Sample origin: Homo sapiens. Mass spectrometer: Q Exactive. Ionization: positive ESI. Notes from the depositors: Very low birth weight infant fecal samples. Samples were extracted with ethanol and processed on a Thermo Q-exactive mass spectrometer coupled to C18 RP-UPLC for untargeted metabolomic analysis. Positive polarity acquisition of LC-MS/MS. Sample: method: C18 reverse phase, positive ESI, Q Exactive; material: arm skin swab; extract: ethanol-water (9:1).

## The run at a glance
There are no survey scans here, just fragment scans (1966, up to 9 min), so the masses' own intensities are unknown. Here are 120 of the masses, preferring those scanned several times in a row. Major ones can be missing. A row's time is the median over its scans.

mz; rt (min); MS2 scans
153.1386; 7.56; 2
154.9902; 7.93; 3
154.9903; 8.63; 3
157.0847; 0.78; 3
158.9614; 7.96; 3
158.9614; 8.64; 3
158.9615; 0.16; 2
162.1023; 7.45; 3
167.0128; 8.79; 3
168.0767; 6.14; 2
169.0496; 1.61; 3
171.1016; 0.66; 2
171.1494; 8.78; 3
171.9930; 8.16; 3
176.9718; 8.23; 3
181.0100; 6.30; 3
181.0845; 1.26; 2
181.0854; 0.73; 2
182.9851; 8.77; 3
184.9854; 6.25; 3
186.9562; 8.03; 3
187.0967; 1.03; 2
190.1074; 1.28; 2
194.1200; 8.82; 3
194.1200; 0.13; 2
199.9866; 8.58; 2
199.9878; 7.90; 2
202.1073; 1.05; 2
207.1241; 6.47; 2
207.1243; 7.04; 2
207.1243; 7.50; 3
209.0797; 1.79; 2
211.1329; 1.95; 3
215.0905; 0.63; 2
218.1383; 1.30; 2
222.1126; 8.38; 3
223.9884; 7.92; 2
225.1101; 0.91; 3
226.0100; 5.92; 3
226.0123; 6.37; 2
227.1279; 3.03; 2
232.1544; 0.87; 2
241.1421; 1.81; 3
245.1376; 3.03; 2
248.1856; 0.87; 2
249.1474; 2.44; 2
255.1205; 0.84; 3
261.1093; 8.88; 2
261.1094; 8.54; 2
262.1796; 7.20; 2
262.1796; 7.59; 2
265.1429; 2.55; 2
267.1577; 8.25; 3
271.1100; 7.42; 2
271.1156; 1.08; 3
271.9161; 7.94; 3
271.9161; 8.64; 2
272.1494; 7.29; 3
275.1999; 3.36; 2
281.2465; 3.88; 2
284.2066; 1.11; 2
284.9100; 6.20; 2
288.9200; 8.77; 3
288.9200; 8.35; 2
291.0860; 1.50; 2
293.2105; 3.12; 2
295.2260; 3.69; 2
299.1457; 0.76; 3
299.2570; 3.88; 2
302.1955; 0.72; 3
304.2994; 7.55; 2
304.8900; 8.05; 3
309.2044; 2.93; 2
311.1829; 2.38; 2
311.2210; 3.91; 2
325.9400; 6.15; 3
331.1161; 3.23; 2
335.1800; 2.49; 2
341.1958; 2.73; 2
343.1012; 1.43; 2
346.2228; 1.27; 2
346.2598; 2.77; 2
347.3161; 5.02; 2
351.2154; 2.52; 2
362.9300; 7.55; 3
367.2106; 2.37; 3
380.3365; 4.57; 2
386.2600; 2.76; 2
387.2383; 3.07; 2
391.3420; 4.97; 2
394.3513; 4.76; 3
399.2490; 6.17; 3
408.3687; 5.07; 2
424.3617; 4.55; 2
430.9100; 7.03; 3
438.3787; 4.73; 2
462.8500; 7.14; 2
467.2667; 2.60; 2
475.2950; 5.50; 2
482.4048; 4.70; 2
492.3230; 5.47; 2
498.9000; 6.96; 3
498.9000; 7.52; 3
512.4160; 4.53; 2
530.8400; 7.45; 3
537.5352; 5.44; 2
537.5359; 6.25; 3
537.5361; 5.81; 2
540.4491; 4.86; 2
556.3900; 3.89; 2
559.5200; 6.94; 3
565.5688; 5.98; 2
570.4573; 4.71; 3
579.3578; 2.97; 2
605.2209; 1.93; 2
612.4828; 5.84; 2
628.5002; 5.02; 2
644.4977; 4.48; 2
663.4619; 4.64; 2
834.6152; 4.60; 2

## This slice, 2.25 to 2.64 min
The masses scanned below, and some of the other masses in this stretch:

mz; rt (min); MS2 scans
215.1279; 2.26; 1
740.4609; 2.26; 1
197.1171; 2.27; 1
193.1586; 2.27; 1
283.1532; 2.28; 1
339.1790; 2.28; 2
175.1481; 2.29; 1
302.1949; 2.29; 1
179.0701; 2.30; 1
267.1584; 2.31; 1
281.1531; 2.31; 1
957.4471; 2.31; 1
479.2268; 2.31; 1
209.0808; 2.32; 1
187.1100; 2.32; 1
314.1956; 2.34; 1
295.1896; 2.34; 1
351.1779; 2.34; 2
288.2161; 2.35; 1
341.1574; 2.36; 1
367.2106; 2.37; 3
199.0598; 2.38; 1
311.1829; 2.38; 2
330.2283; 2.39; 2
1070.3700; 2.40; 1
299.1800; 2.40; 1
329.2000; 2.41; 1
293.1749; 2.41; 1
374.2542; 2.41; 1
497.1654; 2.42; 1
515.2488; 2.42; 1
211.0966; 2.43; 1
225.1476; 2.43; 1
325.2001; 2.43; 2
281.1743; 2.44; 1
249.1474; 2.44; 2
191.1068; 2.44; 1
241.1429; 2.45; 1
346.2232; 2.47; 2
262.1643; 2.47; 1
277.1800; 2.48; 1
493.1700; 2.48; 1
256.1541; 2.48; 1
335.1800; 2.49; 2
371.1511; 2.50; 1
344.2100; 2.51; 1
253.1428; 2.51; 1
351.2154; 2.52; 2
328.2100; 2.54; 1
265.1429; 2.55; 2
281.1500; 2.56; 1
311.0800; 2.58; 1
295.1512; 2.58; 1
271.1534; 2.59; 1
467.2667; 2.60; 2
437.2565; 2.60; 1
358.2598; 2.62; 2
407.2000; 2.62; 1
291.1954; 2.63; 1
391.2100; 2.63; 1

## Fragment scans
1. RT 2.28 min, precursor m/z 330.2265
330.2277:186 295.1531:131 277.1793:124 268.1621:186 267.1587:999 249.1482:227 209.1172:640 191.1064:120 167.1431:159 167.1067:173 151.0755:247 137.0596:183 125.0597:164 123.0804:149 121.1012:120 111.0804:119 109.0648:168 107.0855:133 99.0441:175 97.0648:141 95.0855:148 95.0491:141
Ion C17H32NO5+, likely [M+NH4]+ of C17H28O5; structure open. (p = 0.85).
Peak formulas, by exact mass: 330.2277 C17H32NO5+ precursor; 277.1793 C17H25O3+ (loss of 2 H2O + NH3); 267.1587 C15H23O4+; 249.1482 C15H21O3+; 167.1431 C11H19O+ (loss of C6H13NO4); 167.1067 C10H15O2+ (loss of C7H17NO3); 151.0755 C9H11O2+; 137.0596 C8H9O2+; 125.0597 C7H9O2+; 121.1012 C9H13+; 111.0804 C7H11O+; 109.0648 C7H9O+; 107.0855 C8H11+; 99.0441 C5H7O2+; 97.0648 C6H9O+; 95.0855 C7H11+; 95.0491 C6H7O+
Candidates for C17H28O5 [M+NH4]+, with the chance of each: Arteether, CCOC1OC2OC3(C)CCC4C(C)CCC(C1C)C24OO3, p=0.23; not listed, p=0.77

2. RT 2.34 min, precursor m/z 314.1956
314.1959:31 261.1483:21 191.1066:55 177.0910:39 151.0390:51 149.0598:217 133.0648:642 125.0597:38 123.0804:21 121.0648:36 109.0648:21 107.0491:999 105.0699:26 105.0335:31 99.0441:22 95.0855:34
Ion C16H28NO5+, likely [M+NH4]+ of C16H24O5; structure open. (p = 0.78).
Peak formulas, by exact mass: 314.1959 C16H28NO5+ precursor; 151.0390 C8H7O3+; 149.0598 C9H9O2+; 133.0648 C9H9O+; 107.0491 C7H7O+

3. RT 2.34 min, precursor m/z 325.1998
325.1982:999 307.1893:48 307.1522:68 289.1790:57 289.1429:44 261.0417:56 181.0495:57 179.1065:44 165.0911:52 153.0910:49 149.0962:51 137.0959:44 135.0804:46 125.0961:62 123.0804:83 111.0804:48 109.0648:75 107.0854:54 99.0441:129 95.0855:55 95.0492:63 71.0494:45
Best ion formula, uncertain: C18H29O5+. This scan alone may not settle the call. (p = 0.85).
Peak formulas, by exact mass: 325.1982 C18H29O5+ precursor; 307.1893 C18H27O4+ (loss of H2O); 289.1790 C18H25O3+ (loss of 2 H2O); 181.0495 C9H9O4+ (loss of C9H20O); 179.1065 C11H15O2+ (loss of C7H14O3); 165.0911 C10H13O2+ (loss of C8H16O3); 153.0910 C9H13O2+ (loss of C9H16O3); 149.0962 C10H13O+ (loss of C8H16O4); 137.0959 C9H13O+ (loss of C9H16O4); 135.0804 C9H11O+ (loss of C9H18O4); 125.0961 C8H13O+; 111.0804 C7H11O+; 109.0648 C7H9O+; 107.0854 C8H11+; 99.0441 C5H7O2+; 95.0855 C7H11+; 95.0492 C6H7O+; 71.0494 C4H7O+

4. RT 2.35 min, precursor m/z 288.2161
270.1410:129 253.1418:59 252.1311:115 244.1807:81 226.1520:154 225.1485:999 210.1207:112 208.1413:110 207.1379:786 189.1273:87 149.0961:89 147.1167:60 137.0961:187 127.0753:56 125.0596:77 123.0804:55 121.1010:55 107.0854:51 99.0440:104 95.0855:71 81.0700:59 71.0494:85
Ion C15H30NO4+, likely [M+NH4]+ of C15H26O4; structure open. (p = 0.81).
Peak formulas, by exact mass: 225.1485 C13H21O3+; 207.1379 C13H19O2+; 189.1273 C13H17O+; 149.0961 C10H13O+; 147.1167 C11H15+; 137.0961 C9H13O+; 127.0753 C7H11O2+ (loss of C8H19NO2); 125.0596 C7H9O2+; 121.1010 C9H13+; 107.0854 C8H11+; 99.0440 C5H7O2+ (loss of C10H23NO2); 95.0855 C7H11+ (loss of C8H19NO4); 81.0700 C6H9+; 71.0494 C4H7O+

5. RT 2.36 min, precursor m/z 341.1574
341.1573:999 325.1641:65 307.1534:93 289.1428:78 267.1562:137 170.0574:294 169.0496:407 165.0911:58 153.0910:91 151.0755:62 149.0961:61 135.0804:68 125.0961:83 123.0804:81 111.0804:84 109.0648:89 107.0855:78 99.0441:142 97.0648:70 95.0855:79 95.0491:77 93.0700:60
Best ion formula, uncertain: C15H26NaO7+. This ion alone may not settle the call. (p = 0.80).
Peak formulas, by exact mass: 341.1573 C15H26NaO7+ precursor; 267.1562 C13H24NaO4+ (loss of C2H2O3); 169.0496 C8H9O4+; 165.0911 C10H13O2+; 153.0910 C9H13O2+ (loss of C6H13NaO5); 151.0755 C9H11O2+; 149.0961 C10H13O+; 135.0804 C9H11O+; 125.0961 C8H13O+; 111.0804 C7H11O+; 109.0648 C7H9O+; 107.0855 C8H11+; 99.0441 C5H7O2+; 97.0648 C6H9O+; 95.0855 C7H11+; 95.0491 C6H7O+; 93.0700 C7H9+

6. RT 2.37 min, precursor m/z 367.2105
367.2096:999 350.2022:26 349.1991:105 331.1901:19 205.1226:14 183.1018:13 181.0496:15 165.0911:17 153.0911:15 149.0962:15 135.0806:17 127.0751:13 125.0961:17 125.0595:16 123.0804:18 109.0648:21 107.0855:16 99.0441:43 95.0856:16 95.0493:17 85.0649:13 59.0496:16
Best ion formula, uncertain: C18H32NaO6+. (p = 0.77).
Peak formulas, by exact mass: 367.2096 C18H32NaO6+ precursor; 349.1991 C18H30NaO5+ (loss of H2O); 183.1018 C10H15O3+ (loss of C8H17NaO3); 181.0496 C9H9O4+; 165.0911 C10H13O2+; 153.0911 C9H13O2+; 149.0962 C10H13O+; 135.0806 C9H11O+; 127.0751 C7H11O2+; 125.0961 C8H13O+; 125.0595 C7H9O2+; 109.0648 C7H9O+; 107.0855 C8H11+; 99.0441 C5H7O2+; 95.0856 C7H11+; 95.0493 C6H7O+; 85.0649 C5H9O+; 59.0496 C3H7O+

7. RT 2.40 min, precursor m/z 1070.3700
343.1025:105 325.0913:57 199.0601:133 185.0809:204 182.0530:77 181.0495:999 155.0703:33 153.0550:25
Ion C48H64NO26+, likely [M+NH4]+ of C48H60O26; structure open. (p = 0.84).
Peak formulas, by exact mass: 343.1025 C15H19O9+; 325.0913 C15H17O8+; 199.0601 C9H11O5+; 185.0809 C9H13O4+; 181.0495 C9H9O4+

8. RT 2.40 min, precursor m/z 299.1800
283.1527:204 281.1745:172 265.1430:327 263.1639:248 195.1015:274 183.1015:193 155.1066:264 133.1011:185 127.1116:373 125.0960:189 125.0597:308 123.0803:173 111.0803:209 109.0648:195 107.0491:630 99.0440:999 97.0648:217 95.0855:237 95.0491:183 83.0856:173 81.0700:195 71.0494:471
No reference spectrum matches. Formula: undetermined. Small ions: 133.1011 C10H13+, 95.0855 C7H11+, 83.0856 C6H11+, 81.0700 C6H9+.

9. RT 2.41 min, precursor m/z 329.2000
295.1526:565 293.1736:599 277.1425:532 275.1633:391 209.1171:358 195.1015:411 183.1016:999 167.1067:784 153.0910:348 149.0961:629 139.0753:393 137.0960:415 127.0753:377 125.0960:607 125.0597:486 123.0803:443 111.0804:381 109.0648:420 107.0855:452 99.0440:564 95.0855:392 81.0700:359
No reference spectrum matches. Formula: undetermined. Small ions: 107.0855 C8H11+, 95.0855 C7H11+, 81.0700 C6H9+.

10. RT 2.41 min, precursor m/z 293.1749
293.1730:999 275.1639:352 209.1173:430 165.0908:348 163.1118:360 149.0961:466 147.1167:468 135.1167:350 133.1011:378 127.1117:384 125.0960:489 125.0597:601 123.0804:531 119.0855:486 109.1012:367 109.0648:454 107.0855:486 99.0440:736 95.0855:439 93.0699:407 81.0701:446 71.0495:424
Composition C17H25O4+; not identified further. (p = 0.98).
Peak formulas, by exact mass: 293.1730 C17H25O4+ precursor; 275.1639 C17H23O3+ (loss of H2O); 209.1173 C12H17O3+ (loss of C5H8O); 165.0908 C10H13O2+ (loss of C7H12O2); 163.1118 C11H15O+ (loss of C6H10O3); 149.0961 C10H13O+ (loss of C7H12O3); 147.1167 C11H15+ (loss of C6H10O4); 135.1167 C10H15+ (loss of C7H10O4); 133.1011 C10H13+ (loss of C7H12O4); 127.1117 C8H15O+ (loss of C9H10O3); 125.0960 C8H13O+ (loss of C9H12O3); 125.0597 C7H9O2+ (loss of C10H16O2); 119.0855 C9H11+ (loss of C8H14O4); 109.1012 C8H13+ (loss of C9H12O4); 109.0648 C7H9O+ (loss of C10H16O3); 107.0855 C8H11+ (loss of C9H14O4); 99.0440 C5H7O2+ (loss of C12H18O2); 95.0855 C7H11+ (loss of C10H14O4); 93.0699 C7H9+; 81.0701 C6H9+; 71.0495 C4H7O+

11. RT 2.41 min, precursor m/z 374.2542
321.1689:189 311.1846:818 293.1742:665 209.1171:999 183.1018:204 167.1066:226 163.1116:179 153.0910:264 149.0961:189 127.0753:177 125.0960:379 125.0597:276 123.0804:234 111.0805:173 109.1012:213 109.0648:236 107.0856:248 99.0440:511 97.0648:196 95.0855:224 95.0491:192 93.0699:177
Ion C19H36NO6+, likely [M+NH4]+ of C19H32O6; structure open. (p = 0.86).
Peak formulas, by exact mass: 311.1846 C17H27O5+; 293.1742 C17H25O4+; 183.1018 C10H15O3+ (loss of C9H21NO3); 167.1066 C10H15O2+; 163.1116 C11H15O+; 153.0910 C9H13O2+; 149.0961 C10H13O+; 127.0753 C7H11O2+; 125.0960 C8H13O+; 125.0597 C7H9O2+; 111.0805 C7H11O+; 109.1012 C8H13+; 109.0648 C7H9O+; 107.0856 C8H11+; 99.0440 C5H7O2+; 97.0648 C6H9O+; 95.0855 C7H11+; 95.0491 C6H7O+; 93.0699 C7H9+

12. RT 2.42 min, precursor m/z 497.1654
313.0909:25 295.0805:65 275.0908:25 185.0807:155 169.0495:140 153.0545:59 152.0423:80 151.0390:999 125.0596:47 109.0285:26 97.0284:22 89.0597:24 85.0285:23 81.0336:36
[M+H]+ of C23H28O12; a weak lead is COc1cc(C(=O)OCC2OC(Oc3cc(OC)c(OC)c(OC)c3)C(O)C(O)C2O)ccc1O or something close to it. (p = 0.53). Class: Tannins.
Peak formulas, by exact mass: 295.0805 C14H15O7+; 185.0807 C9H13O4+; 169.0495 C8H9O4+; 153.0545 C8H9O3+; 151.0390 C8H7O3+; 125.0596 C7H9O2+

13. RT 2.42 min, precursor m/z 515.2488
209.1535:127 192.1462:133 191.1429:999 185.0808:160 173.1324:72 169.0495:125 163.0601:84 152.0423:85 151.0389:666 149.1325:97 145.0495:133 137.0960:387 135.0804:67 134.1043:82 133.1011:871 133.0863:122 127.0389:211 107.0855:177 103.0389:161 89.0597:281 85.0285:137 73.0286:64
Ion C25H39O11+, likely [M+H]+ of C25H38O11; structure open. (p = 0.98). Class: Saccharolipids.
Peak formulas, by exact mass: 209.1535 C13H21O2+; 191.1429 C13H19O+; 185.0808 C9H13O4+; 173.1324 C13H17+; 169.0495 C8H9O4+; 163.0601 C6H11O5+; 151.0389 C8H7O3+; 149.1325 C11H17+; 145.0495 C6H9O4+; 137.0960 C9H13O+; 135.0804 C9H11O+; 133.1011 C10H13+; 133.0863 C6H13O3+; 127.0389 C6H7O3+; 107.0855 C8H11+; 103.0389 C4H7O3+; 89.0597 C4H9O2+; 85.0285 C4H5O2+; 73.0286 C3H5O2+
Candidates for C25H38O11 [M+H]+, with the chance of each: CC1=CC(=O)CC(C)(C)C1C=CC(C)OC1OC(CO)C(O)C(OC(=O)CC(C)(O)CC(=O)O)C1O (in silico), p=0.08; CC1=CC(=O)CC(C)(C)C1C=CC(C)OC1OC(COC(=O)CC(C)(O)CC(=O)O)C(O)C(O)C1O (in silico), p=0.07; not listed, p=0.85

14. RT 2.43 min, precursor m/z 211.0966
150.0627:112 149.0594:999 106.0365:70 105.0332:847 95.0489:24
[M+H]+ of C11H14O4; a weak lead is 2-(2-Hydroxyethoxy)ethyl benzoate, O=C(OCCOCCO)c1ccccc1 or something close to it. (p = 0.52). Class: Benzene and substituted derivatives.
Peak formulas, by exact mass: 149.0594 C9H9O2+ (loss of C2H6O2); 105.0332 C7H5O+ (loss of C4H10O3)
Candidates for C11H14O4 [M+H]+, with the chance of each: 2-(2-Hydroxyethoxy)ethyl benzoate, O=C(OCCOCCO)c1ccccc1, p=0.44; not listed, p=0.56

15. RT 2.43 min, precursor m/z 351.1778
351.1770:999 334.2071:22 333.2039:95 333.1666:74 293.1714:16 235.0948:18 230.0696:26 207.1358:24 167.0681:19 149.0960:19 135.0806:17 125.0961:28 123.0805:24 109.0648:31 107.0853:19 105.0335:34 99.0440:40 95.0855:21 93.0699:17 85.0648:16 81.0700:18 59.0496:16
Ion C17H28NaO6+, likely [M+Na]+ of C17H28O6; structure open. (p = 0.81).
Peak formulas, by exact mass: 351.1770 C17H28NaO6+ precursor; 333.1666 C17H26NaO5+ (loss of H2O); 293.1714 C15H26NaO4+ (loss of C2H2O2); 235.0948 C11H16NaO4+ (loss of C6H12O2); 207.1358 C11H20NaO2+ (loss of C6H8O4); 167.0681 C7H12NaO3+ (loss of C10H16O3); 149.0960 C10H13O+; 135.0806 C9H11O+; 125.0961 C8H13O+; 109.0648 C7H9O+; 107.0853 C8H11+; 105.0335 C7H5O+; 99.0440 C5H7O2+; 95.0855 C7H11+; 93.0699 C7H9+; 85.0648 C5H9O+; 81.0700 C6H9+; 59.0496 C3H7O+

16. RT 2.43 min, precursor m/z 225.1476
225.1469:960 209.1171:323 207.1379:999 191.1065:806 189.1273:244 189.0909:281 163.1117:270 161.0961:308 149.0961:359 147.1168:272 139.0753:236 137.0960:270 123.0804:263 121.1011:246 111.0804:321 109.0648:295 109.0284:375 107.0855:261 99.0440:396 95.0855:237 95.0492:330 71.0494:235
Composition C13H21O3+; not identified further. (p = 1.00).
Peak formulas, by exact mass: 225.1469 C13H21O3+ precursor; 209.1171 C12H17O3+ (loss of CH4); 207.1379 C13H19O2+ (loss of H2O); 191.1065 C12H15O2+; 189.1273 C13H17O+ (loss of 2 H2O); 163.1117 C11H15O+ (loss of C2H6O2); 161.0961 C11H13O+; 149.0961 C10H13O+ (loss of C3H8O2); 147.1168 C11H15+ (loss of C2H6O3); 139.0753 C8H11O2+ (loss of C5H10O); 137.0960 C9H13O+ (loss of C4H8O2); 121.1011 C9H13+ (loss of C4H8O3); 111.0804 C7H11O+ (loss of C6H10O2); 109.0648 C7H9O+ (loss of C6H12O2); 109.0284 C6H5O2+ (loss of C7H16O); 107.0855 C8H11+ (loss of C5H10O3); 99.0440 C5H7O2+ (loss of C8H14O); 95.0855 C7H11+ (loss of C6H10O3); 95.0492 C6H7O+ (loss of C7H14O2); 71.0494 C4H7O+ (loss of C9H14O2)

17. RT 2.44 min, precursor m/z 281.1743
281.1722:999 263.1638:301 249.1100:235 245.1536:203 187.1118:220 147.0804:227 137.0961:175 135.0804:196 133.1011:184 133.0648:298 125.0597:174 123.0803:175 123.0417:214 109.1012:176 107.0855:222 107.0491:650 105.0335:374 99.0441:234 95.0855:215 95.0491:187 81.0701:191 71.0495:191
Ion C16H25O4+, likely [M+H]+ of C16H24O4; structure open. This scan alone may not settle the call. (p = 0.84).
Peak formulas, by exact mass: 281.1722 C16H25O4+ precursor; 263.1638 C16H23O3+ (loss of H2O); 245.1536 C16H21O2+ (loss of 2 H2O); 187.1118 C13H15O+; 147.0804 C10H11O+ (loss of C6H14O3); 137.0961 C9H13O+ (loss of C7H12O3); 135.0804 C9H11O+ (loss of C7H14O3); 133.1011 C10H13+ (loss of C6H12O4); 133.0648 C9H9O+ (loss of C7H16O3); 125.0597 C7H9O2+ (loss of C9H16O2); 109.1012 C8H13+ (loss of C8H12O4); 107.0855 C8H11+ (loss of C8H14O4); 107.0491 C7H7O+ (loss of C9H18O3); 105.0335 C7H5O+ (loss of C9H20O3); 99.0441 C5H7O2+ (loss of C11H18O2); 95.0855 C7H11+ (loss of C9H14O4); 95.0491 C6H7O+ (loss of C10H18O3); 81.0701 C6H9+; 71.0495 C4H7O+

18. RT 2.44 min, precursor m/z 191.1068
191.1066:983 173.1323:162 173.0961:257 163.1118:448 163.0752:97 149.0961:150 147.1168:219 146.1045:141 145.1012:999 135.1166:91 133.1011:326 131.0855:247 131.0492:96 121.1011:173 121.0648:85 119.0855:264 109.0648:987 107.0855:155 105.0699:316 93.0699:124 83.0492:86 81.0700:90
Composition C12H15O2+; not identified further. (p = 1.00).
Peak formulas, by exact mass: 191.1066 C12H15O2+ precursor; 173.0961 C12H13O+ (loss of H2O); 163.1118 C11H15O+ (loss of CO); 163.0752 C10H11O2+ (loss of C2H4); 149.0961 C10H13O+ (loss of C2H2O); 147.1168 C11H15+ (loss of CO2); 145.1012 C11H13+ (loss of CH2O2); 135.1166 C10H15+ (loss of C2O2); 133.1011 C10H13+ (loss of C2H2O2); 131.0855 C10H11+ (loss of C2H4O2); 131.0492 C9H7O+ (loss of C3H8O); 121.1011 C9H13+ (loss of C3H2O2); 121.0648 C8H9O+ (loss of C4H6O); 119.0855 C9H11+ (loss of C3H4O2); 109.0648 C7H9O+ (loss of C5H6O); 107.0855 C8H11+ (loss of C4H4O2); 105.0699 C8H9+ (loss of C4H6O2); 93.0699 C7H9+ (loss of C5H6O2); 83.0492 C5H7O+ (loss of C7H8O); 81.0700 C6H9+ (loss of C6H6O2)

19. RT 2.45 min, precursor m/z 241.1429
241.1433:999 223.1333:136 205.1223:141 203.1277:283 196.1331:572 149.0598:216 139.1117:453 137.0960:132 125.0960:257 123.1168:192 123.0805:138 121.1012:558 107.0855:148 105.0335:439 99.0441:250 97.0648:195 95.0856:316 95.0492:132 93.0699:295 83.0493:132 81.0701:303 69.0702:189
Composition C13H21O4+; not identified further. This scan alone may not settle the call. (p = 0.97).
Peak formulas, by exact mass: 241.1433 C13H21O4+ precursor; 223.1333 C13H19O3+ (loss of H2O); 205.1223 C13H17O2+ (loss of 2 H2O); 203.1277 C10H19O4+ (loss of C3H2); 139.1117 C9H15O+ (loss of C4H6O3); 137.0960 C9H13O+ (loss of C4H8O3); 125.0960 C8H13O+ (loss of C5H8O3); 123.1168 C9H15+ (loss of C4H6O4); 121.1012 C9H13+ (loss of C4H8O4); 107.0855 C8H11+ (loss of C5H10O4); 105.0335 C7H5O+; 99.0441 C5H7O2+ (loss of C8H14O2); 97.0648 C6H9O+ (loss of C7H12O3); 95.0856 C7H11+ (loss of C6H10O4); 95.0492 C6H7O+ (loss of C7H14O3); 93.0699 C7H9+ (loss of C6H12O4); 83.0493 C5H7O+ (loss of C8H14O3); 81.0701 C6H9+ (loss of C7H12O4); 69.0702 C5H9+ (loss of C8H12O4)
Candidates for C13H20O4 [M+H]+, with the chance of each: tridecane-2,5,8,11-tetrone, CCC(=O)CCC(=O)CCC(=O)CCC(C)=O, p=0.09; tridecane-2,5,8,12-tetrone, CC(=O)CCCC(=O)CCC(=O)CCC(C)=O, p=0.05; tridecane-2,5,9,12-tetrone, CC(=O)CCC(=O)CCCC(=O)CCC(C)=O, p=0.05; not listed, p=0.81

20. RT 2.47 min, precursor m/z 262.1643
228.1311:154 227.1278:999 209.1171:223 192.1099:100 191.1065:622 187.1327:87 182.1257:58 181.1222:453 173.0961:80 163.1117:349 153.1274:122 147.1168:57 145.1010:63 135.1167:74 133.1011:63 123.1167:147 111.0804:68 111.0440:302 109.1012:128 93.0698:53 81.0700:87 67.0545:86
Ion C12H24NO5+, likely [M+NH4]+ of C12H20O5; structure open. (p = 0.98).
Peak formulas, by exact mass: 227.1278 C12H19O4+ (loss of H2O + NH3); 209.1171 C12H17O3+ (loss of 2 H2O + NH3); 191.1065 C12H15O2+; 187.1327 C10H19O3+ (loss of C2H5NO2); 181.1222 C11H17O2+; 173.0961 C12H13O+; 163.1117 C11H15O+; 153.1274 C10H17O+ (loss of C2H7NO4); 147.1168 C11H15+; 145.1010 C11H13+; 135.1167 C10H15+; 133.1011 C10H13+; 123.1167 C9H15+ (loss of C3H9NO5); 111.0804 C7H11O+ (loss of C5H13NO4); 111.0440 C6H7O2+; 109.1012 C8H13+ (loss of C4H11NO5); 93.0698 C7H9+; 81.0700 C6H9+ (loss of C6H15NO5); 67.0545 C5H7+ (loss of C7H17NO5)

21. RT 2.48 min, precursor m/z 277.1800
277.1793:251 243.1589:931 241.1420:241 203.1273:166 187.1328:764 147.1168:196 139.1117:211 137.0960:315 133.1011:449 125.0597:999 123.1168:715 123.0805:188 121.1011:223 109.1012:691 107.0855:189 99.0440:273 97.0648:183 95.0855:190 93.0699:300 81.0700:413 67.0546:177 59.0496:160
Composition C17H25O3+; not identified further. (p = 1.00).
Peak formulas, by exact mass: 277.1793 C17H25O3+ precursor; 187.1328 C10H19O3+ (loss of C7H6); 147.1168 C11H15+ (loss of C6H10O3); 139.1117 C9H15O+ (loss of C8H10O2); 137.0960 C9H13O+ (loss of C8H12O2); 133.1011 C10H13+ (loss of C7H12O3); 125.0597 C7H9O2+ (loss of C10H16O); 123.1168 C9H15+ (loss of C8H10O3); 121.1011 C9H13+ (loss of C8H12O3); 109.1012 C8H13+ (loss of C9H12O3); 107.0855 C8H11+ (loss of C9H14O3); 99.0440 C5H7O2+ (loss of C12H18O); 97.0648 C6H9O+ (loss of C11H16O2); 95.0855 C7H11+ (loss of C10H14O3); 93.0699 C7H9+ (loss of C10H16O3); 81.0700 C6H9+ (loss of C11H16O3); 67.0546 C5H7+; 59.0496 C3H7O+

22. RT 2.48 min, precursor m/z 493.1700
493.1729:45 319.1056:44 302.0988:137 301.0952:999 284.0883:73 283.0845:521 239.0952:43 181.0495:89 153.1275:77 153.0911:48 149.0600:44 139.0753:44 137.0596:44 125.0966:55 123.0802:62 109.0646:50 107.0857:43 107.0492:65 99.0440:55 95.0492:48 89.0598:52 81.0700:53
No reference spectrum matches. Formula: undetermined. Small ions: 89.0598 C4H9O2+, 81.0700 C6H9+.

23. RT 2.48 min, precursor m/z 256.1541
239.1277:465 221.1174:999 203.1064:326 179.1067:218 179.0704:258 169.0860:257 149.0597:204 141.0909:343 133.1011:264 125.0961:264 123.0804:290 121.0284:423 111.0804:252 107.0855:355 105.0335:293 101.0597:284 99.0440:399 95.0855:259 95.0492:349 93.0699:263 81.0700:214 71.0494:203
Composition C13H22NO4+; not identified further. (p = 0.96).
Peak formulas, by exact mass: 239.1277 C13H19O4+ (loss of NH3); 221.1174 C13H17O3+ (loss of H2O + NH3); 203.1064 C13H15O2+ (loss of 2 H2O + NH3); 179.1067 C11H15O2+ (loss of C2H7NO2); 179.0704 C10H11O3+; 169.0860 C9H13O3+ (loss of C4H9NO); 141.0909 C8H13O2+ (loss of C5H9NO2); 133.1011 C10H13+ (loss of C3H9NO4); 125.0961 C8H13O+ (loss of C5H9NO3); 121.0284 C7H5O2+; 111.0804 C7H11O+ (loss of C6H11NO3); 107.0855 C8H11+ (loss of C5H11NO4); 105.0335 C7H5O+; 101.0597 C5H9O2+ (loss of C8H13NO2); 99.0440 C5H7O2+ (loss of C8H15NO2); 95.0855 C7H11+ (loss of C6H11NO4); 95.0492 C6H7O+ (loss of C7H15NO3); 93.0699 C7H9+ (loss of C6H13NO4); 81.0700 C6H9+ (loss of C7H13NO4); 71.0494 C4H7O+ (loss of C9H15NO3)

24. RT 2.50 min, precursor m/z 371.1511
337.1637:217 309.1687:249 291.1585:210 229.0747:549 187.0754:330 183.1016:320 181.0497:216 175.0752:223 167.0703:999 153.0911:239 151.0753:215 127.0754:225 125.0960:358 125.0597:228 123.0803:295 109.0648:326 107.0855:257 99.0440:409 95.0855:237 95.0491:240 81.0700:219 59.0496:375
Best ion formula, uncertain: C21H23O6+. This scan alone may not settle the call. (p = 0.77).
Peak formulas, by exact mass: 187.0754 C12H11O2+ (loss of C9H12O4); 183.1016 C10H15O3+ (loss of C11H8O3); 181.0497 C9H9O4+ (loss of C12H14O2); 175.0752 C11H11O2+ (loss of C10H12O4); 167.0703 C9H11O3+; 153.0911 C9H13O2+; 151.0753 C9H11O2+; 127.0754 C7H11O2+; 125.0960 C8H13O+; 125.0597 C7H9O2+; 109.0648 C7H9O+; 107.0855 C8H11+; 99.0440 C5H7O2+; 95.0855 C7H11+; 95.0491 C6H7O+; 81.0700 C6H9+; 59.0496 C3H7O+
Candidates for C21H24O7 [M+H-H2O]+, with the chance of each: Simulanol, COc1cc(C2Oc3c(OC)cc(C=CCO)cc3C2CO)cc(OC)c1O, p=0.14; not listed, p=0.86

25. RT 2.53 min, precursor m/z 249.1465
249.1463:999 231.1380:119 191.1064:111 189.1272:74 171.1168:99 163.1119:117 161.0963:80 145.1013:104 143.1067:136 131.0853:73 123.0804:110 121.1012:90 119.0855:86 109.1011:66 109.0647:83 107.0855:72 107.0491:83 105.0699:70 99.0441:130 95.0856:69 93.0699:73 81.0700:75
Composition C15H21O3+; not identified further. (p = 1.00).
Peak formulas, by exact mass: 249.1463 C15H21O3+ precursor; 231.1380 C15H19O2+ (loss of H2O); 191.1064 C12H15O2+ (loss of C3H6O); 189.1272 C13H17O+ (loss of C2H4O2); 171.1168 C13H15+ (loss of C2H6O3); 163.1119 C11H15O+ (loss of C4H6O2); 161.0963 C11H13O+ (loss of C4H8O2); 145.1013 C11H13+ (loss of C4H8O3); 143.1067 C8H15O2+ (loss of C7H6O); 131.0853 C10H11+ (loss of C5H10O3); 121.1012 C9H13+ (loss of C6H8O3); 119.0855 C9H11+ (loss of C6H10O3); 109.1011 C8H13+ (loss of C7H8O3); 109.0647 C7H9O+ (loss of C8H12O2); 107.0855 C8H11+ (loss of C7H10O3); 107.0491 C7H7O+ (loss of C8H14O2); 105.0699 C8H9+ (loss of C7H12O3); 99.0441 C5H7O2+ (loss of C10H14O); 95.0856 C7H11+ (loss of C8H10O3); 93.0699 C7H9+ (loss of C8H12O3); 81.0700 C6H9+ (loss of C9H12O3)

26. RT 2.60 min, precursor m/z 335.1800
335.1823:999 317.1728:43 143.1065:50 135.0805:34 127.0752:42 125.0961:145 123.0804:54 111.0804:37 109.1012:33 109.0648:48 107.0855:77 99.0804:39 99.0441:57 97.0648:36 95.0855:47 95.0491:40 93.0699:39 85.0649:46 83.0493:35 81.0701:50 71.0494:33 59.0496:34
Ion C17H28NaO5+, likely [M+Na]+ of C17H28O5; structure open. (p = 0.79).
Peak formulas, by exact mass: 335.1823 C17H28NaO5+ precursor; 317.1728 C17H26NaO4+ (loss of H2O); 143.1065 C8H15O2+ (loss of C9H13NaO3); 135.0805 C9H11O+; 127.0752 C7H11O2+; 125.0961 C8H13O+; 111.0804 C7H11O+; 109.1012 C8H13+; 109.0648 C7H9O+; 107.0855 C8H11+; 99.0804 C6H11O+; 99.0441 C5H7O2+; 97.0648 C6H9O+; 95.0855 C7H11+; 95.0491 C6H7O+; 93.0699 C7H9+; 85.0649 C5H9O+; 83.0493 C5H7O+; 81.0701 C6H9+; 71.0494 C4H7O+; 59.0496 C3H7O+

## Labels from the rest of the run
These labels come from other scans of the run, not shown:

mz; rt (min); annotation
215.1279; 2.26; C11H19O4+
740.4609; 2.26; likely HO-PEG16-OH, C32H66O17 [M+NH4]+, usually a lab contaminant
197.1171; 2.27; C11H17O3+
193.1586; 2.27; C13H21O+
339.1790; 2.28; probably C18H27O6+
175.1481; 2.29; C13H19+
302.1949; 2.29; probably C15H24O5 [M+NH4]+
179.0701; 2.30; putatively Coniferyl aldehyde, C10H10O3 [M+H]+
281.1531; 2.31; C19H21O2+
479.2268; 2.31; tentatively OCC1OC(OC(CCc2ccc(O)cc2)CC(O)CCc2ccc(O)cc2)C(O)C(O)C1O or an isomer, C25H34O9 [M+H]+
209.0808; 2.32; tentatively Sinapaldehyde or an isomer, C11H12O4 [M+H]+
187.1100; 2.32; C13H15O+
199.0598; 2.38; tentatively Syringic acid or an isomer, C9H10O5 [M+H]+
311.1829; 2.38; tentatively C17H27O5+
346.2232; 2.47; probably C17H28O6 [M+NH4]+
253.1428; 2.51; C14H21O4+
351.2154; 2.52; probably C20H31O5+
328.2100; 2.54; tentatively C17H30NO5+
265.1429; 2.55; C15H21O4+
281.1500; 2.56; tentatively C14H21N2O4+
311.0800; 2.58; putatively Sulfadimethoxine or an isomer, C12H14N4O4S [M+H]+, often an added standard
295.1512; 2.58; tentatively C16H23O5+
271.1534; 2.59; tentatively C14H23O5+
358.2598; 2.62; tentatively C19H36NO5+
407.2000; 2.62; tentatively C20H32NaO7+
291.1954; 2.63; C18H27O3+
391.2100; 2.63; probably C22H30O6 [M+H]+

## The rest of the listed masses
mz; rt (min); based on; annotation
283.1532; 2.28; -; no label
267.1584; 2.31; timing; probably [M+H-H2O]+ of the molecule that gives 302.1949 (C15H24O5)
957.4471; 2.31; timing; probably [2M+H]+ of the molecule that gives 479.2268 (C25H34O9)
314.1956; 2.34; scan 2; probably C16H24O5 [M+NH4]+
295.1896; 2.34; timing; probably [M+H-H2O]+ of the molecule that gives 330.2283 (C17H28O5)
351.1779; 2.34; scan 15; probably C17H28O6 [M+Na]+
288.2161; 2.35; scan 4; probably C15H26O4 [M+NH4]+
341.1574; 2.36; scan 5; tentatively C15H26NaO7+
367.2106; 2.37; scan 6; tentatively C18H32NaO6+
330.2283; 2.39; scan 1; probably C17H28O5 [M+NH4]+
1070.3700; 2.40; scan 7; probably C48H60O26 [M+NH4]+
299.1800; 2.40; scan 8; no label
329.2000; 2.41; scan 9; no label
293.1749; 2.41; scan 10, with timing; probably [M+H-2H2O]+ of the molecule that gives 351.1779 (C17H28O6)
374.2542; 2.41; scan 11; probably C19H32O6 [M+NH4]+
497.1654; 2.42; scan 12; tentatively COc1cc(C(=O)OCC2OC(Oc3cc(OC)c(OC)c(OC)c3)C(O)C(O)C2O)ccc1O or an isomer, C23H28O12 [M+H]+
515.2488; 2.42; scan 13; probably C25H38O11 [M+H]+
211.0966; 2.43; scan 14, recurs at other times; tentatively 2-(2-Hydroxyethoxy)ethyl benzoate or an isomer, C11H14O4 [M+H]+, usually a lab contaminant (perhaps background, or a peak's tail)
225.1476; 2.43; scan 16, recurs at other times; C13H21O3+ (perhaps background, or a peak's tail)
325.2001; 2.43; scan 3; tentatively C18H29O5+
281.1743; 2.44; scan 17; probably C16H24O4 [M+H]+
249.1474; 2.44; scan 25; C15H21O3+, in a PEG-type series, so probably a contaminant
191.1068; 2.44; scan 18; C12H15O2+
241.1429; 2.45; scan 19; probably C13H21O4+
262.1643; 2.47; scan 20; probably C12H20O5 [M+NH4]+
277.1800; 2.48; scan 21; C17H25O3+
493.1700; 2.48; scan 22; no label
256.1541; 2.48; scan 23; C13H22NO4+
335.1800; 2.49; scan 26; probably C17H28O5 [M+Na]+
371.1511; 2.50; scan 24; tentatively C21H23O6+
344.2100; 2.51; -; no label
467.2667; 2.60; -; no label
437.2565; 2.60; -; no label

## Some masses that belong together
- At 2.29 min, 2 masses probably come from one molecule, C15H24O5: 302.1949 [M+NH4]+ and 267.1584 [M+H-H2O]+.
- At 2.31 min, 2 masses probably come from one molecule, tentatively OCC1OC(OC(CCc2ccc(O)cc2)CC(O)CCc2ccc(O)cc2)C(O)C(O)C1O or an isomer (C25H34O9): 479.2268 [M+H]+ and 957.4471 [2M+H]+.
- At 2.34 min, 2 masses probably come from one molecule, C17H28O6: 351.1779 [M+Na]+ and 293.1749 [M+H-2H2O]+.
- At 2.39 min, 2 masses probably come from one molecule, C17H28O5: 330.2283 [M+NH4]+ and 295.1896 [M+H-H2O]+.